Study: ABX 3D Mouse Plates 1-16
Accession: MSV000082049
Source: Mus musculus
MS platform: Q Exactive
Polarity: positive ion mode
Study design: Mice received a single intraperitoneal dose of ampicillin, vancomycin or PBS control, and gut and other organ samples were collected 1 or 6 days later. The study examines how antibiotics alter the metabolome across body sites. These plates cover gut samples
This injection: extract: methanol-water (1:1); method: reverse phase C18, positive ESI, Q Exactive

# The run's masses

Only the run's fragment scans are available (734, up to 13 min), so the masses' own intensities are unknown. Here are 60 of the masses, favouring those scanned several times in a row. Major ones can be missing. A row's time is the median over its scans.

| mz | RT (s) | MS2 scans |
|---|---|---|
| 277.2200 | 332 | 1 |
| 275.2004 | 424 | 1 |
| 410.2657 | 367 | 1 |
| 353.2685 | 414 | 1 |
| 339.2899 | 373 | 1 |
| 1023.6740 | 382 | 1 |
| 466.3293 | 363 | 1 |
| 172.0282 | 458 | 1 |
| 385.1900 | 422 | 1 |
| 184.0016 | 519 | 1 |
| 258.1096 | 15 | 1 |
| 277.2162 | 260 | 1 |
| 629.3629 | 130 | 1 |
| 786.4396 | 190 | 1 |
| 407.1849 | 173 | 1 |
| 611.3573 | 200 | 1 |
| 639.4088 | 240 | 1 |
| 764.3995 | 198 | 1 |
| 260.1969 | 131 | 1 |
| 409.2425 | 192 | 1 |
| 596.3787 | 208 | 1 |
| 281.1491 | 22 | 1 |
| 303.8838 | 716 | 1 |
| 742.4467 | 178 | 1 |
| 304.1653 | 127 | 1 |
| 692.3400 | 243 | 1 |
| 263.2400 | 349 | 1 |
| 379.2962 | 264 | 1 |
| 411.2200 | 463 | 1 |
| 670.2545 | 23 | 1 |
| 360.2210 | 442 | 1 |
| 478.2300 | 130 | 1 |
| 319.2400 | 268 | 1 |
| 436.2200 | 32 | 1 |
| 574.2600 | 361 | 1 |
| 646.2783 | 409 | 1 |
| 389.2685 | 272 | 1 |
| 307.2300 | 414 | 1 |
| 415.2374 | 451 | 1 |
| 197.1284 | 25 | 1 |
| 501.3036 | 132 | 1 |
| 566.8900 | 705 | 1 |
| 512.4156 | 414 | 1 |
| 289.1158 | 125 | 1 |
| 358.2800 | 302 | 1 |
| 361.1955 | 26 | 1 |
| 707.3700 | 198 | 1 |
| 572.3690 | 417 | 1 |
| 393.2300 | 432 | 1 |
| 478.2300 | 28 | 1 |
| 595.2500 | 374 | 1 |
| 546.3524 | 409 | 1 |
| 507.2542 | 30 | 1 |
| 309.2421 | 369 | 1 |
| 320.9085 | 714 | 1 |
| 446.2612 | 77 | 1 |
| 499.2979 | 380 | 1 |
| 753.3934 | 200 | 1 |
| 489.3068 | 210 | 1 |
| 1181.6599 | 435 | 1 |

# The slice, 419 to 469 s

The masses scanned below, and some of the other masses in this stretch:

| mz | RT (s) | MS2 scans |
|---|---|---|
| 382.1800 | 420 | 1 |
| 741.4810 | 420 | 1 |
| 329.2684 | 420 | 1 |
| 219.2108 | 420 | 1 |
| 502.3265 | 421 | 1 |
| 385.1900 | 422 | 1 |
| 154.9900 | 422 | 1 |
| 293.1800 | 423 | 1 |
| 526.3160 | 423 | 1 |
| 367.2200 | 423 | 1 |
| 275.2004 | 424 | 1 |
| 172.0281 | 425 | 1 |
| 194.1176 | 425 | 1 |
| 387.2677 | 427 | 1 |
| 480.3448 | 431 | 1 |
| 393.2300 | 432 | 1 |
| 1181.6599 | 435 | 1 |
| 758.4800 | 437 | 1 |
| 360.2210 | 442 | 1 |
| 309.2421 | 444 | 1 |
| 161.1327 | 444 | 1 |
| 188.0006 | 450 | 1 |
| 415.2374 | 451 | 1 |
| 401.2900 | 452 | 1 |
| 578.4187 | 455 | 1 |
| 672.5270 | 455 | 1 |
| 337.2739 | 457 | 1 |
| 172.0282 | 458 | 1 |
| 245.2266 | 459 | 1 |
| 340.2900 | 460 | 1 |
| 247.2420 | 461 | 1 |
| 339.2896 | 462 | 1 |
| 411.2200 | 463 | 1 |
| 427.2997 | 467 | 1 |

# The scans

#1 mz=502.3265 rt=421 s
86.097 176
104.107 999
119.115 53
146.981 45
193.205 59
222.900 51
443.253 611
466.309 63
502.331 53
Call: Likely formula C24H50NO6P ([M+Na]+, ion C24H50NNaO6P+). Estimated probability 0.99. Class: Glycerophospholipids.
Assigned peaks: m/z 86.097 C5H12N+ | m/z 104.107 C5H14NO+ | m/z 146.981 C2H5NaO4P+ | m/z 443.253 C21H41NaO6P+ | m/z 502.331 precursor

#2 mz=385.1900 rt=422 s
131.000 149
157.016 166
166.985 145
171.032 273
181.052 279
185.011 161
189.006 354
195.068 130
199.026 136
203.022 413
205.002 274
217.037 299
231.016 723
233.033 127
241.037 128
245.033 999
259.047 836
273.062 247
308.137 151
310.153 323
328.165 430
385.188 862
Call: Likely metal adduct ion. Estimated probability 0.84.

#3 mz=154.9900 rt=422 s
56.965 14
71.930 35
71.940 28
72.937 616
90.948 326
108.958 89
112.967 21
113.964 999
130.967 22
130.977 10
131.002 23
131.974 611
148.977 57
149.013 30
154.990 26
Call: Likely inorganic or metal-containing ion. Estimated probability 0.80.

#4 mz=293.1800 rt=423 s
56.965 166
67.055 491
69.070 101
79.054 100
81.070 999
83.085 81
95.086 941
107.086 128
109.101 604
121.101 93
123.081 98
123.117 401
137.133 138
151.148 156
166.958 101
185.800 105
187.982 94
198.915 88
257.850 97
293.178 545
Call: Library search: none. Tentative formulas, best first: C15H25N4S+ 0.15. By mass alone: 137.133 C10H17+, 123.117 C9H15+, 109.101 C8H13+, 107.086 C8H11+, 95.086 C7H11+, 83.085 C6H11+, 81.070 C6H9+, 79.054 C6H7+, 69.070 C5H9+, 67.055 C5H7+.

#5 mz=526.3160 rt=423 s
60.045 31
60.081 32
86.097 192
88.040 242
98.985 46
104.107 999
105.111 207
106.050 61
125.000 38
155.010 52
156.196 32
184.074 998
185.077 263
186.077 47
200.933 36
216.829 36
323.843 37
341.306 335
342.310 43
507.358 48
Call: A weak lead: LPS 18:0, C24H48NO9P, [M+H]+. Estimated probability 0.65.
Assigned peaks: m/z 86.097 C5H12N+ | m/z 88.040 C3H6NO2+ | m/z 98.985 H4O4P+ | m/z 104.107 C5H14NO+ | m/z 106.050 C3H8NO3+ | m/z 155.010 C3H8O5P+ | m/z 184.074 C5H15NO4P+ | m/z 341.306 C21H41O3+

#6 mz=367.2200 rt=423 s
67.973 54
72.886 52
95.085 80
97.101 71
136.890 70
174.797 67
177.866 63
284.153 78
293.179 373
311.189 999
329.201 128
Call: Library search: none. No confident formula. By mass alone: 97.101 C7H13+, 95.085 C7H11+.

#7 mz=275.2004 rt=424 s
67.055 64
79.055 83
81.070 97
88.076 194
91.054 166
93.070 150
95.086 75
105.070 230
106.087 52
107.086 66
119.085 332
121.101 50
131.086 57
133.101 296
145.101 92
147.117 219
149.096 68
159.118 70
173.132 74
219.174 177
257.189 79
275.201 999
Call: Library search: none. No confident formula. Precursor loses H2O to 257.189. By mass alone: 173.132 C13H17+, 159.118 C12H15+, 149.096 C10H13O+, 147.117 C11H15+, 145.101 C11H13+, 133.101 C10H13+, 131.086 C10H11+, 121.101 C9H13+, 119.085 C9H11+, 107.086 C8H11+, 105.070 C8H9+, 95.086 C7H11+, 93.070 C7H9+, 91.054 C7H7+, 81.070 C6H9+, 79.055 C6H7+, 67.055 C5H7+.

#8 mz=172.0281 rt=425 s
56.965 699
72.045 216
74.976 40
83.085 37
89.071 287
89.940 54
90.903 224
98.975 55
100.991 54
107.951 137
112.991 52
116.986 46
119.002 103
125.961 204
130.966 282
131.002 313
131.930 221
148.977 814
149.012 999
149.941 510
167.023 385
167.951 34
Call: Likely calcium adduct ion: CaC6H9N2Na+. Estimated probability 0.75.

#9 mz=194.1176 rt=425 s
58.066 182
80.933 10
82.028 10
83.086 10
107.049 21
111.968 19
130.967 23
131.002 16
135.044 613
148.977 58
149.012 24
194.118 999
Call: Tentatively (4-carboxyphenyl)methyl-trimethylazanium, C[N+](C)(C)Cc1ccc(C(=O)O)cc1 (C11H16NO2, [M]+). Estimated probability 0.57.
Assigned peaks: m/z 58.066 C3H8N+ | m/z 135.044 C8H7O2+ | m/z 194.118 precursor
Chance of each structure for C11H16NO2 [M]+: (4-carboxyphenyl)methyl-trimethylazanium, C[N+](C)(C)Cc1ccc(C(=O)O)cc1: 0.57 | (3-carboxyphenyl)methyl-trimethylazanium, C[N+](C)(C)Cc1cccc(C(=O)O)c1: 0.06 | not listed: 0.37

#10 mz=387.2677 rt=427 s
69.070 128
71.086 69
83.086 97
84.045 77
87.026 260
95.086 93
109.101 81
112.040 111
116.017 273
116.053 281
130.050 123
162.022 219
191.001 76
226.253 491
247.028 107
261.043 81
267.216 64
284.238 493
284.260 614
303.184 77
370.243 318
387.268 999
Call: Likely formula C20H38N2O3S ([M+H]+, ion C20H39N2O3S+). Estimated probability 0.91. Class: Carboxylic acids and derivatives.
Assigned peaks: m/z 69.070 C5H9+ | m/z 71.086 C5H11+ | m/z 83.086 C6H11+ | m/z 84.045 C4H6NO+ | m/z 87.026 C4H7S+ | m/z 95.086 C7H11+ | m/z 109.101 C8H13+ | m/z 112.040 C5H6NO2+ | m/z 116.017 C4H6NOS+ | m/z 116.053 C5H10NS+ | m/z 130.050 C5H8NO3+ | m/z 162.022 C5H8NO3S+ | m/z 226.253 C15H32N+ | m/z 284.238 C20H30N+ | m/z 370.243 C20H36NO3S+ | m/z 387.268 precursor
Chance of each structure for C20H38N2O3S [M+H]+: CCCCCCCCCCCCCCC1NC(C(=O)NCC(=O)O)CS1 (in silico): 0.19 | not listed: 0.81

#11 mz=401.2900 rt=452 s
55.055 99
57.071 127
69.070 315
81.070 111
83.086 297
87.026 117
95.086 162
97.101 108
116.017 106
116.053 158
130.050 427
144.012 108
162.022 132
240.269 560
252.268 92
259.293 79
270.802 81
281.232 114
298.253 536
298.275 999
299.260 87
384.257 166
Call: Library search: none. No confident formula. By mass alone: 130.050 C5H8NO3+, 97.101 C7H13+, 95.086 C7H11+, 83.086 C6H11+, 81.070 C6H9+, 69.070 C5H9+, 57.071 C4H9+, 55.055 C4H7+.

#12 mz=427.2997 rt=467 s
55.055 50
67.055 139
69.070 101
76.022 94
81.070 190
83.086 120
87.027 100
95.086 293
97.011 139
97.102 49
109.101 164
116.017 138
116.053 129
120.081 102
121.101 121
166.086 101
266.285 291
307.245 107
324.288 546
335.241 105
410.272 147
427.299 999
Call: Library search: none. No confident formula. By mass alone: 121.101 C9H13+, 120.081 C8H10N+, 109.101 C8H13+, 97.102 C7H13+, 95.086 C7H11+, 83.086 C6H11+, 81.070 C6H9+, 69.070 C5H9+, 67.055 C5H7+, 55.055 C4H7+.

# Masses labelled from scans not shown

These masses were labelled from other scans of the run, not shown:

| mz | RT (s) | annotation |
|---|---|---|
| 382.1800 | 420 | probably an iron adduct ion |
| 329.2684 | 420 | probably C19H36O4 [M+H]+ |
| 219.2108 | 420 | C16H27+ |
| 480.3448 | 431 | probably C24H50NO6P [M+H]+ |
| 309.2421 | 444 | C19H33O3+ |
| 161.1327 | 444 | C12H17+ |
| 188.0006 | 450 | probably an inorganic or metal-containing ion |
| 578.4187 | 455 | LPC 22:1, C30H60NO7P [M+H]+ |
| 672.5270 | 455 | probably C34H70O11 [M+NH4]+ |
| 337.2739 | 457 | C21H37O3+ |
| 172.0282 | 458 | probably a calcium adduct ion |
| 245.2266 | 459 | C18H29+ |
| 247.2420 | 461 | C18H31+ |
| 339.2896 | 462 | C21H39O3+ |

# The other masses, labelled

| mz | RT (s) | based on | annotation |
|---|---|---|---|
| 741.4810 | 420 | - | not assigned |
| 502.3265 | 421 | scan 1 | probably C24H50NO6P [M+Na]+ |
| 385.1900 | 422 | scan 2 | probably a metal adduct ion |
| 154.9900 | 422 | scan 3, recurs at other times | probably an inorganic or metal-containing ion (perhaps background, or a peak's tail) |
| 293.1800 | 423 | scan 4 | not assigned |
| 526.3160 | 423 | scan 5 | tentatively LPS 18:0, C24H48NO9P [M+H]+ |
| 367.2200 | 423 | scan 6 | not assigned |
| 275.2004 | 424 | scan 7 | not assigned |
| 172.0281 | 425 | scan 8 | probably a calcium adduct ion |
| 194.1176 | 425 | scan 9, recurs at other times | tentatively (4-carboxyphenyl)methyl-trimethylazanium, C11H16NO2 [M]+, usually a lab contaminant (perhaps background, or a peak's tail) |
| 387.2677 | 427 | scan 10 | probably C20H38N2O3S [M+H]+ |
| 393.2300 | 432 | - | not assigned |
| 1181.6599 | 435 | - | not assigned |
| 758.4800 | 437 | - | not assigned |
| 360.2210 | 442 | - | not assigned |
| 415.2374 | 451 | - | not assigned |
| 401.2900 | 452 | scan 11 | not assigned |
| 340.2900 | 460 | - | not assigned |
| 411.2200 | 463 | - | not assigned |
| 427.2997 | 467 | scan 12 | not assigned |